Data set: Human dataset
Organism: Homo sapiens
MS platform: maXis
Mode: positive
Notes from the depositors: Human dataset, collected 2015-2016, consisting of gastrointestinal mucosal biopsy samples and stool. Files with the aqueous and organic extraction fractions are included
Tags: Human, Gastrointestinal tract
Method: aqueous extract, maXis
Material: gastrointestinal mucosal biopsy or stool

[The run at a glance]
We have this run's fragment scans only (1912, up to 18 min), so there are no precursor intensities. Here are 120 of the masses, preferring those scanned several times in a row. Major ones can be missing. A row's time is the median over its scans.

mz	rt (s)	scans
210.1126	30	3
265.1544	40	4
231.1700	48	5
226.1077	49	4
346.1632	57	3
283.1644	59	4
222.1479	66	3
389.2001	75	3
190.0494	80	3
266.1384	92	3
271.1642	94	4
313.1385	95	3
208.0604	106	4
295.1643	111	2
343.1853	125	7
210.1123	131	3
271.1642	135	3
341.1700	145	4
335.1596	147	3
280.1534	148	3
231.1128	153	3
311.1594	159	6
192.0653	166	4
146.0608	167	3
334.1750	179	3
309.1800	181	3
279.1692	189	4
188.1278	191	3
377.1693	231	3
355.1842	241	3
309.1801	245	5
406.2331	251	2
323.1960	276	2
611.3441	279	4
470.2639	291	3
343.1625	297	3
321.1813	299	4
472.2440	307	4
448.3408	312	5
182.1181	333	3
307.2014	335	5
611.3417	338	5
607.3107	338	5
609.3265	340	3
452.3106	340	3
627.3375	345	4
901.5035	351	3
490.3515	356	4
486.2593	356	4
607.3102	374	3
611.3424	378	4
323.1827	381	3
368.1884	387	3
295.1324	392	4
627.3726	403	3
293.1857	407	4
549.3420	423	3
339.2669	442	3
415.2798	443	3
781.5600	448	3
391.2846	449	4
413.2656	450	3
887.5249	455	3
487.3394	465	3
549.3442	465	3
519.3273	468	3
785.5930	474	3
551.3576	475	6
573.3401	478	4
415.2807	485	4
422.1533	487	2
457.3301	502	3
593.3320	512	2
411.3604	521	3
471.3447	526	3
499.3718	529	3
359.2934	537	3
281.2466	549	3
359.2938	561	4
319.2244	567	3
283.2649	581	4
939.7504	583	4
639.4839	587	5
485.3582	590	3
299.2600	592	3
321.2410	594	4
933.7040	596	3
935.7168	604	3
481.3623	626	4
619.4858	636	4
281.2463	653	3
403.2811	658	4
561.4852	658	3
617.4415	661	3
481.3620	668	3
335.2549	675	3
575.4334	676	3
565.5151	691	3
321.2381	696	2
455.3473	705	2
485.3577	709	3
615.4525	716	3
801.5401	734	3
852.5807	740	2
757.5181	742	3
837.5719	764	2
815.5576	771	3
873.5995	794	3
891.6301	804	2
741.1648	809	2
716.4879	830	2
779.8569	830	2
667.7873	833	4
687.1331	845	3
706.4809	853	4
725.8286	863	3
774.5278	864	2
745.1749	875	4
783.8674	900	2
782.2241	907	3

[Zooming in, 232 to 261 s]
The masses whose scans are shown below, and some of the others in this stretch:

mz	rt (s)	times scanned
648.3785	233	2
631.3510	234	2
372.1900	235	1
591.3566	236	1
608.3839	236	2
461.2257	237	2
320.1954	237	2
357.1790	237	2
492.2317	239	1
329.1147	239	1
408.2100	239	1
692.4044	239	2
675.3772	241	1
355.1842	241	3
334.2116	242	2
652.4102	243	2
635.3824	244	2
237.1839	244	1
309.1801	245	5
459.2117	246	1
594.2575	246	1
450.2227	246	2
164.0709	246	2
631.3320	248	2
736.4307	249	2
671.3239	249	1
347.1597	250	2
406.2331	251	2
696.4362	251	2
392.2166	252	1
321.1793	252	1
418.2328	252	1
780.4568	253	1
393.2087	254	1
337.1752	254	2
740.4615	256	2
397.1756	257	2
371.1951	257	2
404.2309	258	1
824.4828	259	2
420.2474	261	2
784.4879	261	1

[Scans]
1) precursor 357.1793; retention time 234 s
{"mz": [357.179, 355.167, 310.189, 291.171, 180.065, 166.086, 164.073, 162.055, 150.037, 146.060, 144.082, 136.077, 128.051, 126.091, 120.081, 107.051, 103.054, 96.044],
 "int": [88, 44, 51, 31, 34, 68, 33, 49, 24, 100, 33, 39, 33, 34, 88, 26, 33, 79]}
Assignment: Likely formula C20H24N2O4 ([M+H]+, ion C20H25N2O4+). Estimated probability 0.73.
Assigned peaks:
  96.044 C5H6NO+
  103.054 C8H7+
  120.081 C8H10N+
  126.091 C7H12NO+
  146.060 C9H8NO+
  162.055 C9H8NO2+ (loss of C11H17NO2)
  166.086 C9H12NO2+ (loss of C11H13NO2)
  180.065 C9H10NO3+ (loss of C11H15NO)
  291.171 C16H23N2O3+ (loss of C4H2O)
  357.179 C20H25N2O4+ (precursor)

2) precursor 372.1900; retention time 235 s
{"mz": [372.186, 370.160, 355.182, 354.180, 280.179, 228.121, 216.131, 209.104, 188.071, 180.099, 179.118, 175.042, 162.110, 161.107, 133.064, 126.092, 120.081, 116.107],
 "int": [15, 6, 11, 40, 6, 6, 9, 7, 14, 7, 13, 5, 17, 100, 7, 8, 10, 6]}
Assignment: Likely formula C20H25N3O4 ([M+H]+, ion C20H26N3O4+). Estimated probability 0.82.
Assigned peaks:
  116.107 C6H14NO+
  120.081 C8H10N+
  126.092 C7H12NO+
  161.107 C10H13N2+
  179.118 C10H15N2O+ (loss of C10H11NO3)
  188.071 C11H10NO2+ (loss of C9H16N2O2)
  354.180 C20H24N3O3+ (loss of H2O)

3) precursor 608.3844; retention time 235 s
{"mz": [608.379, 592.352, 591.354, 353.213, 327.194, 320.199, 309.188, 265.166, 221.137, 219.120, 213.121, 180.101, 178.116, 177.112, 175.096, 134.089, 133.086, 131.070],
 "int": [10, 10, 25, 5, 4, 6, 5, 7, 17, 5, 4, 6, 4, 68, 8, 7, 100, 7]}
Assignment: [M+NH4]+ of C26H54O14, probably HO-PEG13-OH, OCCOCCOCCOCCOCCOCCOCCOCCOCCOCCOCCOCCOCCO. Estimated probability 0.71. Likely class: Organooxygen compounds.
Structure candidates for C26H54O14 [M+NH4]+, most likely first:
  HO-PEG13-OH, OCCOCCOCCOCCOCCOCCOCCOCCOCCOCCOCCOCCOCCO (0.71)
  other (0.29)
Assigned peaks:
  131.070 C6H11O3+
  133.086 C6H13O3+ (piece *CCOCCOCCO)
  175.096 C8H15O4+
  177.112 C8H17O4+ (piece *CCOCCOCCOCCO)
  221.137 C10H21O5+ (piece *CCOCCOCCOCCOCCO)
  265.166 C12H25O6+ (piece *CCOCCOCCOCCOCCOCCO)
  320.199 C22H26NO+
  592.352 C25H54NO14+ (loss of CH4)
  608.379 C26H58NO14+ (precursor)

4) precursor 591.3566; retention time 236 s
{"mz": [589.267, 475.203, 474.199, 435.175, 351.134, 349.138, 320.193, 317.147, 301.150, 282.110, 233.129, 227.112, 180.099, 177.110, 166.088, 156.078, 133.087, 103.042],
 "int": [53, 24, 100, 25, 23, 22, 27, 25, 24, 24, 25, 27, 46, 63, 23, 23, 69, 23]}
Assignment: Comes out with scan 3, and the two masses fit one molecule, C26H54O14, as [M+NH4]+ there and [M+H]+ here. The ion is then C26H55O14+.

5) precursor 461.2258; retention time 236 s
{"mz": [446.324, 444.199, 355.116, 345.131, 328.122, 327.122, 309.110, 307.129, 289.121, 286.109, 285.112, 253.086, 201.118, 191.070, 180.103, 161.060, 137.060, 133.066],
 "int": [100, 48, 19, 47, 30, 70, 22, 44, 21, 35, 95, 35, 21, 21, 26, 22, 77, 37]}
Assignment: Ion formula probably C24H33N2O7+. A better scan would help confirm this. Estimated probability 0.78.
Assigned peaks:
  137.060 C8H9O2+
  161.060 C10H9O2+
  180.103 C10H14NO2+
  191.070 C11H11O3+
  253.086 C16H13O3+
  285.112 C17H17O4+ (loss of C7H16N2O3)
  286.109 C16H16NO4+ (loss of C8H17NO3)
  307.129 C15H19N2O5+ (loss of C9H14O2)
  309.110 C14H17N2O6+ (loss of C10H16O)
  327.122 C19H19O5+ (loss of C5H14N2O2)
  328.122 C21H16N2O2+•

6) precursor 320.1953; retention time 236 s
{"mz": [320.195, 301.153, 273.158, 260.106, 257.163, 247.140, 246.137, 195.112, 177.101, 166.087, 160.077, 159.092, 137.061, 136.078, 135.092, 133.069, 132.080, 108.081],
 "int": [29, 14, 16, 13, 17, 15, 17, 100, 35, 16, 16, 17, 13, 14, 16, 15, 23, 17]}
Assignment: Likely formula C17H25N3O3 ([M+H]+, ion C17H26N3O3+). A better scan would help confirm this. Estimated probability 0.74.
Assigned peaks:
  108.081 C7H10N+
  132.080 C9H10N+ (loss of C8H16N2O3)
  135.092 C8H11N2+ (loss of C9H15NO3)
  159.092 C10H11N2+ (loss of C7H15NO3)
  195.112 C10H15N2O2+ (loss of C7H11NO)
  246.137 C14H18N2O2+•
  257.163 C16H21N2O+ (loss of CH5NO2)
  320.195 C17H26N3O3+ (precursor)

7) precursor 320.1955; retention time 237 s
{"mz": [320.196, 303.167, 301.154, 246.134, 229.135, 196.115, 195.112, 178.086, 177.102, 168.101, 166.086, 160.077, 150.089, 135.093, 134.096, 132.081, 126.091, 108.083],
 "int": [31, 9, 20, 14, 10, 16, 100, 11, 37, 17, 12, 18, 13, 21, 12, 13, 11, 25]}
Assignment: Likely formula C17H25N3O3 ([M+H]+, ion C17H26N3O3+). Estimated probability 0.80.
Assigned peaks:
  126.091 C7H12NO+ (loss of C10H14N2O2)
  132.081 C9H10N+ (loss of C8H16N2O3)
  134.096 C9H12N+ (loss of C8H14N2O3)
  166.086 C9H12NO2+ (loss of C8H14N2O)
  168.101 C9H14NO2+ (loss of C8H12N2O)
  177.102 C10H13N2O+ (loss of C7H13NO2)
  178.086 C10H12NO2+ (loss of C7H14N2O)
  195.112 C10H15N2O2+ (loss of C7H11NO)
  229.135 C14H17N2O+ (loss of C3H9NO2)
  320.196 C17H26N3O3+ (precursor)

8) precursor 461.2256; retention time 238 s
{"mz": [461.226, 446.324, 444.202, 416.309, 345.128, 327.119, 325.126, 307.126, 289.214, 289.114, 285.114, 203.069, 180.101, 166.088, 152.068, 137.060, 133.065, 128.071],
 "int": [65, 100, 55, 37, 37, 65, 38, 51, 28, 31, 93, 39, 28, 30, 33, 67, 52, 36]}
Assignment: Ion formula probably C24H33N2O7+. A better scan would help confirm this. Estimated probability 0.77.
Assigned peaks:
  128.071 C6H10NO2+
  133.065 C9H9O+
  137.060 C8H9O2+
  180.101 C10H14NO2+
  203.069 C12H11O3+
  285.114 C17H17O4+ (loss of C7H16N2O3)
  289.114 C12H19NO7+•
  325.126 C16H21O7+ (loss of C8H12N2)
  327.119 C14H19N2O7+ (loss of C10H14)
  444.202 C24H30NO7+ (loss of NH3)
  461.226 C24H33N2O7+ (precursor)

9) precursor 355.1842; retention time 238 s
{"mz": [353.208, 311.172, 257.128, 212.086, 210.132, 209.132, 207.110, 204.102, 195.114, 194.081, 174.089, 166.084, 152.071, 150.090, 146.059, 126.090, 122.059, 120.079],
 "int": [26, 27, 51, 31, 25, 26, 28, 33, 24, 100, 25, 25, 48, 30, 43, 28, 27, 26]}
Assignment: Ion formula probably C17H27N2O6+. A better scan would help confirm this. Estimated probability 0.73.
Assigned peaks:
  122.059 C7H8NO+
  126.090 C7H12NO+
  146.059 C9H8NO+
  152.071 C8H10NO2+
  194.081 C10H12NO3+ (loss of C7H15NO3)
  195.114 C10H15N2O2+ (loss of C7H12O4)
  204.102 C12H14NO2+ (loss of C5H13NO4)
  209.132 C16H17+
  257.128 C15H17N2O2+
  311.172 C16H25NO5+•

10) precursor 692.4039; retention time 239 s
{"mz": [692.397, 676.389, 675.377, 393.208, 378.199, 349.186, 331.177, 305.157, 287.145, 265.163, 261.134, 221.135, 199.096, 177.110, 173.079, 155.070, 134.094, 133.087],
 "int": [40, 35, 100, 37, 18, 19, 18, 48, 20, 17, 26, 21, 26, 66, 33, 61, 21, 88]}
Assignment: Likely formula C30H58O16 ([M+NH4]+, ion C30H62NO16+). A better scan would help confirm this. Estimated probability 0.84.
Structure candidates for C30H58O16 [M+NH4]+, most likely first:
  OCCOCCOCCOCCOCCOCCOC1COC2C(OCCOCCOCCOCCOCCOCCO)COC12 (in silico) (0.07)
  O=C(O)CCCCC(=O)OCCOCCOCCOCCOCCOCCOCCOCCOCCOCCOCCOCCO (0.03)
  O=C(CCCCC(=O)OCCOCCOCCOCCOCCOCCO)OCCOCCOCCOCCOCCOCCO (in silico) (0.03)
  other (0.87)
Assigned peaks:
  133.087 C6H13O3+
  155.070 C8H11O3+
  199.096 C10H15O4+
  261.134 C12H21O6+
  265.163 C12H25O6+
  331.177 C19H25NO4+•
  349.186 C16H29O8+
  378.199 C28H26O+•
  675.377 C30H59O16+ (loss of NH3)

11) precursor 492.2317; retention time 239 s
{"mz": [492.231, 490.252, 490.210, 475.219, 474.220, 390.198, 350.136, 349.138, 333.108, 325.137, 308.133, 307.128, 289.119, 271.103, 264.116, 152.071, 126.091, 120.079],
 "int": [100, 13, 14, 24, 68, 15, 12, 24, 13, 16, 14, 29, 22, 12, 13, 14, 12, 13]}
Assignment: Tentative formulas, best first: C26H39NO4PS+, score 0.09. Small ions: 152.071 C8H10NO2+.

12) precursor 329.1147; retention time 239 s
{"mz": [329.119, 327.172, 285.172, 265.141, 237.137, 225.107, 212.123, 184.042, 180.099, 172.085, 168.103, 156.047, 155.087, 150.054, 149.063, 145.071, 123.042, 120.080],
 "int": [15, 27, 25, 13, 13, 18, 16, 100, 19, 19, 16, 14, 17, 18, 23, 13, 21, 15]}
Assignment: No confident match or formula.

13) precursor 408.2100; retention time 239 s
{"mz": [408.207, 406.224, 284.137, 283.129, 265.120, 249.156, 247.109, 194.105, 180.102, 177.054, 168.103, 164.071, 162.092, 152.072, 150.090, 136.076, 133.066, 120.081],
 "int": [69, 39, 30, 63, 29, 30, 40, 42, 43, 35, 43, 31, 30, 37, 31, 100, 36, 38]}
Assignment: Small ions: 168.103 C9H14NO2+, 136.076 C8H10NO+, 120.081 C8H10N+.

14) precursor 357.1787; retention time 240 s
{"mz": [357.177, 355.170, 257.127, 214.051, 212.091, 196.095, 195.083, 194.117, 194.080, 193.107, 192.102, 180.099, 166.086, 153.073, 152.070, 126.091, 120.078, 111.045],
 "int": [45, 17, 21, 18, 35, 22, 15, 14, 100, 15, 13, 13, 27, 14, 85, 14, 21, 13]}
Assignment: Ion formula probably C20H25N2O4+. A better scan would help confirm this. Estimated probability 0.66.
Assigned peaks:
  126.091 C7H12NO+
  152.070 C8H10NO2+
  166.086 C9H12NO2+ (loss of C11H13NO2)
  192.102 C11H14NO2+ (loss of C9H11NO2)
  194.080 C10H12NO3+ (loss of C10H13NO)
  194.117 C11H16NO2+ (loss of C9H9NO2)
  212.091 C10H14NO4+ (loss of C10H11N)
  257.127 C15H17N2O2+ (loss of C5H8O2)

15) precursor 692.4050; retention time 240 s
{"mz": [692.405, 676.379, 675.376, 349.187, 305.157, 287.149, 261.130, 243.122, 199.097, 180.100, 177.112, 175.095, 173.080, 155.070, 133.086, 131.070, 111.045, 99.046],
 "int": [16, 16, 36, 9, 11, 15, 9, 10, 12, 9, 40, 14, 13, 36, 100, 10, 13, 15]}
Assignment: Ion formula probably C30H62NO16+. Estimated probability 0.52.
Assigned peaks:
  131.070 C6H11O3+
  133.086 C6H13O3+
  155.070 C8H11O3+
  173.080 C8H13O4+
  177.112 C8H17O4+
  199.097 C10H15O4+
  243.122 C12H19O5+
  287.149 C14H23O6+
  349.187 C16H29O8+
  675.376 C30H59O16+ (loss of NH3)
  692.405 C30H62NO16+ (precursor)

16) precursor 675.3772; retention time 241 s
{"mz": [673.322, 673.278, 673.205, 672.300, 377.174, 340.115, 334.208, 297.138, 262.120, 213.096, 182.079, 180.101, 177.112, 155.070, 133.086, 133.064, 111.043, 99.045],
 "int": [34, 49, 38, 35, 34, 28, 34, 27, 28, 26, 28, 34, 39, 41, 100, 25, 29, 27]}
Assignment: Comes out with scan 10, and together they fit one molecule, C30H58O16, as [M+NH4]+ there and [M+H]+ here. The ion is then C30H59O16+.

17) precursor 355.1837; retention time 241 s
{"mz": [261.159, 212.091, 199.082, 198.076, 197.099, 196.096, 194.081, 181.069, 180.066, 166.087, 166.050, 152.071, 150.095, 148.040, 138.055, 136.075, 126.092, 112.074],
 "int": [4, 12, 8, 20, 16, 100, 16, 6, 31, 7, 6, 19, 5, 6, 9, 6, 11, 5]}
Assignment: Ion formula probably C17H27N2O6+. A better scan would help confirm this. Estimated probability 0.71.
Assigned peaks:
  126.092 C7H12NO+
  136.075 C8H10NO+
  138.055 C7H8NO2+
  152.071 C8H10NO2+
  166.050 C8H8NO3+ (loss of C9H19NO3)
  166.087 C9H12NO2+ (loss of C8H15NO4)
  180.066 C9H10NO3+ (loss of C8H17NO3)
  194.081 C10H12NO3+ (loss of C7H15NO3)
  196.096 C10H14NO3+ (loss of C7H13NO3)
  198.076 C9H12NO4+ (loss of C8H15NO2)
  212.091 C10H14NO4+ (loss of C7H13NO2)
  261.159 C15H21N2O2+ (loss of C2H6O4)

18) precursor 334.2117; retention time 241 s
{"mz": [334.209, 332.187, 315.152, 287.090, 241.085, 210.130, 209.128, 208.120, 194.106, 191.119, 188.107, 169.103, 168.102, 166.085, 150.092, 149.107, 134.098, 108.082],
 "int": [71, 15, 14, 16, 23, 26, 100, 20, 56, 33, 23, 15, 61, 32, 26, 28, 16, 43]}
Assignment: Tentative formulas, best first: C18H28N3O3+, score 0.48. Small ions: 150.092 C9H12NO+, 149.107 C9H13N2+, 108.082 C7H10N+.

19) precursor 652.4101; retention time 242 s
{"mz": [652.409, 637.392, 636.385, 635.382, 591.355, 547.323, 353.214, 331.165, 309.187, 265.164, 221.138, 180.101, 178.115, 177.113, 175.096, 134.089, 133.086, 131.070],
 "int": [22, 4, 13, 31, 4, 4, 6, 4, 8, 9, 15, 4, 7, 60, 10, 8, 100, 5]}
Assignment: [M+NH4]+ of C28H58O15, probably HO-PEG14-OH, OCCOCCOCCOCCOCCOCCOCCOCCOCCOCCOCCOCCOCCOCCO. Estimated probability 0.83. Likely class: Organooxygen compounds.
Structure candidates for C28H58O15 [M+NH4]+, most likely first:
  HO-PEG14-OH, OCCOCCOCCOCCOCCOCCOCCOCCOCCOCCOCCOCCOCCOCCO (0.83)
  other (0.17)
Assigned peaks:
  131.070 C6H11O3+
  133.086 C6H13O3+ (piece *CCOCCOCCO)
  175.096 C8H15O4+
  177.113 C8H17O4+ (piece *CCOCCOCCOCCO)
  221.138 C10H21O5+ (piece *CCOCCOCCOCCOCCO)
  265.164 C12H25O6+ (piece *CCOCCOCCOCCOCCOCCO)
  635.382 C28H59O15+ (loss of NH3)
  652.409 C28H62NO15+ (precursor)

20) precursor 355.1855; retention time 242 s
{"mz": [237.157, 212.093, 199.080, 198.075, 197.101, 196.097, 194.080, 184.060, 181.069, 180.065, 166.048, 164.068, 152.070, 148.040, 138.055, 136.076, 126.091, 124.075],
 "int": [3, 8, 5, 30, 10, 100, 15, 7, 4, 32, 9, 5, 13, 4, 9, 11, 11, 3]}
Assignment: Ion formula probably C17H27N2O6+. A better scan would help confirm this. Estimated probability 0.72.
Assigned peaks:
  126.091 C7H12NO+
  136.076 C8H10NO+
  138.055 C7H8NO2+
  148.040 C8H6NO2+
  152.070 C8H10NO2+
  180.065 C9H10NO3+ (loss of C8H17NO3)
  184.060 C8H10NO4+ (loss of C9H17NO2)
  196.097 C10H14NO3+ (loss of C7H13NO3)
  198.075 C9H12NO4+ (loss of C8H15NO2)
  212.093 C10H14NO4+ (loss of C7H13NO2)

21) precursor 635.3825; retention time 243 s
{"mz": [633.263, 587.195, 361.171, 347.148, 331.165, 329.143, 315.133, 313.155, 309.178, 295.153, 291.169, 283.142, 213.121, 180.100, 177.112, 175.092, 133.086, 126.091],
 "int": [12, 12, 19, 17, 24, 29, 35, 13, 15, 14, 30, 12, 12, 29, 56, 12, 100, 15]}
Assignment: Appears at about the same time as scan 19, and the two masses fit one molecule, C28H58O15, as [M+NH4]+ there and [M+H]+ here. So this ion is probably C28H59O15+.

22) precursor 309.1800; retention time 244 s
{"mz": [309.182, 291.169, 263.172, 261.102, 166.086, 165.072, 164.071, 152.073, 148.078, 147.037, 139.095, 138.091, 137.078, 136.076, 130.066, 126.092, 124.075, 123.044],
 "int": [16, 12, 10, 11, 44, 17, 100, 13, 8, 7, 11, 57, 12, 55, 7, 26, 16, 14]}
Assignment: Ion formula probably C16H25N2O4+. A better scan would help confirm this. Estimated probability 0.85.
Assigned peaks:
  123.044 C7H7O2+ (loss of C9H18N2O2)
  124.075 C7H10NO+ (loss of C9H15NO3)
  126.092 C7H12NO+ (loss of C9H13NO3)
  130.066 C9H8N+ (loss of C7H17NO4)
  136.076 C8H10NO+ (loss of C8H15NO3)
  138.091 C8H12NO+ (loss of C8H13NO3)
  164.071 C9H10NO2+ (loss of C7H15NO2)
  166.086 C9H12NO2+ (loss of C7H13NO2)
  291.169 C16H23N2O3+ (loss of H2O)
  309.182 C16H25N2O4+ (precursor)

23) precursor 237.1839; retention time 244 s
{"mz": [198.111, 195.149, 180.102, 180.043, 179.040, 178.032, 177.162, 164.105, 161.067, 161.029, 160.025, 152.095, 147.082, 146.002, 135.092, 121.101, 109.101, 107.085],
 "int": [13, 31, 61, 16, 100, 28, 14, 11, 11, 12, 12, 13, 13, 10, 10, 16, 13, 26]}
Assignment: Ion formula probably C15H25O2+. Some main peaks are unassigned, so the spectrum may be mixed.

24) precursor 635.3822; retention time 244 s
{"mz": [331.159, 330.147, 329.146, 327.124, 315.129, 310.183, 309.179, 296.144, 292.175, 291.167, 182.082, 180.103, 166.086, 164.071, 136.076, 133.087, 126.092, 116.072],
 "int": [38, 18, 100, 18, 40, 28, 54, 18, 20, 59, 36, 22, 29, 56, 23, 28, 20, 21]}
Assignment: Comes out with scan 19, and together they fit one molecule, C28H58O15, as [M+NH4]+ there and [M+H]+ here. So this ion is probably C28H59O15+.

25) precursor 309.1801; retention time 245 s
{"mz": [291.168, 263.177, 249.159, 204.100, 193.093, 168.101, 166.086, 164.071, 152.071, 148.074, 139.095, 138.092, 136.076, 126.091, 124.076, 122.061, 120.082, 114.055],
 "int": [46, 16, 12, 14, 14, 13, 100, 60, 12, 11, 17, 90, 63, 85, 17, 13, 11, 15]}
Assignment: Composition C16H25N2O4+; not identified further. A better scan would help confirm this. Estimated probability 0.97.
Assigned peaks:
  114.055 C5H8NO2+ (loss of C11H17NO2)
  120.082 C8H10N+ (loss of C8H15NO4)
  122.061 C7H8NO+ (loss of C9H17NO3)
  124.076 C7H10NO+ (loss of C9H15NO3)
  126.091 C7H12NO+ (loss of C9H13NO3)
  136.076 C8H10NO+ (loss of C8H15NO3)
  138.092 C8H12NO+ (loss of C8H13NO3)
  152.071 C8H10NO2+ (loss of C8H15NO2)
  164.071 C9H10NO2+ (loss of C7H15NO2)
  166.086 C9H12NO2+ (loss of C7H13NO2)
  168.101 C9H14NO2+ (loss of C7H11NO2)
  249.159 C14H21N2O2+ (loss of C2H4O2)
  263.177 C15H23N2O2+ (loss of CH2O2)

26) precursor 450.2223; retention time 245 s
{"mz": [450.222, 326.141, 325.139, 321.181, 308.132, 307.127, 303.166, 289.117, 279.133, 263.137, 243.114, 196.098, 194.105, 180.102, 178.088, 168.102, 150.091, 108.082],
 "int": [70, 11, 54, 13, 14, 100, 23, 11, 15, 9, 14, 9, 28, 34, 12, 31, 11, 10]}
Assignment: Losses from the precursor: C5H7NO3 to 321.181.

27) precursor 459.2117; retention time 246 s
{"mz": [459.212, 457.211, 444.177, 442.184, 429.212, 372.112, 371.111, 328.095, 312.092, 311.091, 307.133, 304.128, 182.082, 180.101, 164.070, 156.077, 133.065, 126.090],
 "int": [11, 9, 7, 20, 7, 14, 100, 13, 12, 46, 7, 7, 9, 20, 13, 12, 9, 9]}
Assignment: Ion formula probably C24H31N2O7+. Estimated probability 0.61.
Assigned peaks:
  133.065 C9H9O+
  164.070 C9H10NO2+
  180.101 C10H14NO2+
  307.133 C20H19O3+ (loss of C4H12N2O4)
  311.091 C18H15O5+ (loss of C6H16N2O2)
  328.095 C21H14NO3+
  371.111 C20H19O7+ (loss of C4H12N2)
  442.184 C24H28NO7+ (loss of NH3)

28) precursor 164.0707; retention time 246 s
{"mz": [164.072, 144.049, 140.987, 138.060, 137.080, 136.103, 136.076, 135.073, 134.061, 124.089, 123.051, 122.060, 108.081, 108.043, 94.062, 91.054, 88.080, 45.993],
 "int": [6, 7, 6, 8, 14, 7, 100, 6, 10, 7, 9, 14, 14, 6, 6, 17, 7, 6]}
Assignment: Likely formula C9H9NO2 ([M+H]+, ion C9H10NO2+). Estimated probability 0.78.
Assigned peaks:
  91.054 C7H7+ (loss of C2H3NO2)
  108.081 C7H10N+ (loss of C2O2)
  122.060 C7H8NO+ (loss of C2H2O)
  134.061 C8H8NO+ (loss of CH2O)
  136.076 C8H10NO+ (loss of CO)
  164.072 C9H10NO2+ (precursor)

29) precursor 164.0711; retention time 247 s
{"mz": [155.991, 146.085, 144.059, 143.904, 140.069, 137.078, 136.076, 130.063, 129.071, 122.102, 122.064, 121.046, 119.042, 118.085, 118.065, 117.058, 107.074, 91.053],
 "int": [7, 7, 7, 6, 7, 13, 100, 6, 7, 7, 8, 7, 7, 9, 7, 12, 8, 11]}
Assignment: Likely formula C9H9NO2 ([M+H]+, ion C9H10NO2+). A better scan would help confirm this. Estimated probability 0.77.
Assigned peaks:
  118.065 C8H8N+ (loss of CH2O2)
  136.076 C8H10NO+ (loss of CO)

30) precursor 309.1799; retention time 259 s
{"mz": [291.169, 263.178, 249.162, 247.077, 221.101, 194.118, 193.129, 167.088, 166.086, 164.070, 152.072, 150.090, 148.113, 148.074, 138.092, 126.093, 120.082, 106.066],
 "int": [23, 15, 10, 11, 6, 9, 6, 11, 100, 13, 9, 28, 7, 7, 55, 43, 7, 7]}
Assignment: Composition C16H25N2O4+; not identified further. Estimated probability 0.98.
Assigned peaks:
  106.066 C7H8N+
  138.092 C8H12NO+ (loss of C8H13NO3)
  148.113 C10H14N+ (loss of C6H11NO4)
  164.070 C9H10NO2+ (loss of C7H15NO2)
  166.086 C9H12NO2+ (loss of C7H13NO2)
  194.118 C11H16NO2+ (loss of C5H9NO2)
  291.169 C16H23N2O3+ (loss of H2O)

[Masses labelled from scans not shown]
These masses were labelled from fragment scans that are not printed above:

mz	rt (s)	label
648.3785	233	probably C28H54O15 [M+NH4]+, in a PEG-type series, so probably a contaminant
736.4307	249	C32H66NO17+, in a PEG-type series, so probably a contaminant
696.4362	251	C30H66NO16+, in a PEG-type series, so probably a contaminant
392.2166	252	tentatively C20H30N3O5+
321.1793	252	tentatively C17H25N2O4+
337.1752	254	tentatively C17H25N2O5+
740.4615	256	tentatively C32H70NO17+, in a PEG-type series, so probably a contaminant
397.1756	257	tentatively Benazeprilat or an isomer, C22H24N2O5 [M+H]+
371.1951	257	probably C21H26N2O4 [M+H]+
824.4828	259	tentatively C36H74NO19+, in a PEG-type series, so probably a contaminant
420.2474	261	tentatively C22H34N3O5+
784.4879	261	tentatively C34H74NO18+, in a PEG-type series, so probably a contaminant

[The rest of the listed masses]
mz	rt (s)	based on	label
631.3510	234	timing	probably [M+H]+ of the molecule that gives 648.3785 (C28H54O15), in a PEG-type series, so probably a contaminant
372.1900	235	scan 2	probably C20H25N3O4 [M+H]+
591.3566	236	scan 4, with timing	probably [M+H]+ of the molecule that gives 608.3839 (likely HO-PEG13-OH), usually a lab contaminant
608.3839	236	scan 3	likely HO-PEG13-OH, C26H54O14 [M+NH4]+, usually a lab contaminant
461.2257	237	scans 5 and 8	tentatively C24H33N2O7+
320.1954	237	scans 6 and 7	probably C17H25N3O3 [M+H]+
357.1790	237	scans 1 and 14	probably C20H24N2O4 [M+H]+
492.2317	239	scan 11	unknown
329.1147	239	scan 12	unknown
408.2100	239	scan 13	unknown
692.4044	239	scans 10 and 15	probably C30H58O16 [M+NH4]+, in a PEG-type series, so probably a contaminant
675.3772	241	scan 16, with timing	probably [M+H]+ of the molecule that gives 692.4044 (C30H58O16), in a PEG-type series, so probably a contaminant
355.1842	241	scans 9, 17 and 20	tentatively C17H27N2O6+
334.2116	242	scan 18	unknown
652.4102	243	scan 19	likely HO-PEG14-OH, C28H58O15 [M+NH4]+, usually a lab contaminant
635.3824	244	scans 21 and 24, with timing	probably [M+H]+ of the molecule that gives 652.4102 (likely HO-PEG14-OH), usually a lab contaminant
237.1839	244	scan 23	tentatively C15H25O2+ (the spectrum may be mixed)
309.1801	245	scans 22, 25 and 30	tentatively C16H25N2O4+
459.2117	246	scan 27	tentatively C24H31N2O7+
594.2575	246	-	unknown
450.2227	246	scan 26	unknown
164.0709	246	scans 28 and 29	probably C9H9NO2 [M+H]+
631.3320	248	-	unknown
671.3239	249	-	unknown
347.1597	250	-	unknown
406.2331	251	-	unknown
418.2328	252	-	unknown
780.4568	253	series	likely a PEG-type polymer or detergent, one of a series with steps of C2H4O
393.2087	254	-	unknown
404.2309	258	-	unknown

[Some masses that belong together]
- At 233 s, 2 masses probably come from one molecule, C28H54O15, in a PEG-type series, so probably a contaminant: 648.3785 [M+NH4]+ and 631.3510 [M+H]+.
- At 236 s, 2 masses probably come from one molecule, likely HO-PEG13-OH (C26H54O14), usually a lab contaminant: 608.3839 [M+NH4]+ and 591.3566 [M+H]+.
- At 239 s, 2 masses probably come from one molecule, C30H58O16, in a PEG-type series, so probably a contaminant: 692.4044 [M+NH4]+ and 675.3772 [M+H]+.
- At 243 s, 2 masses probably come from one molecule, likely HO-PEG14-OH (C28H58O15), usually a lab contaminant: 652.4102 [M+NH4]+ and 635.3824 [M+H]+.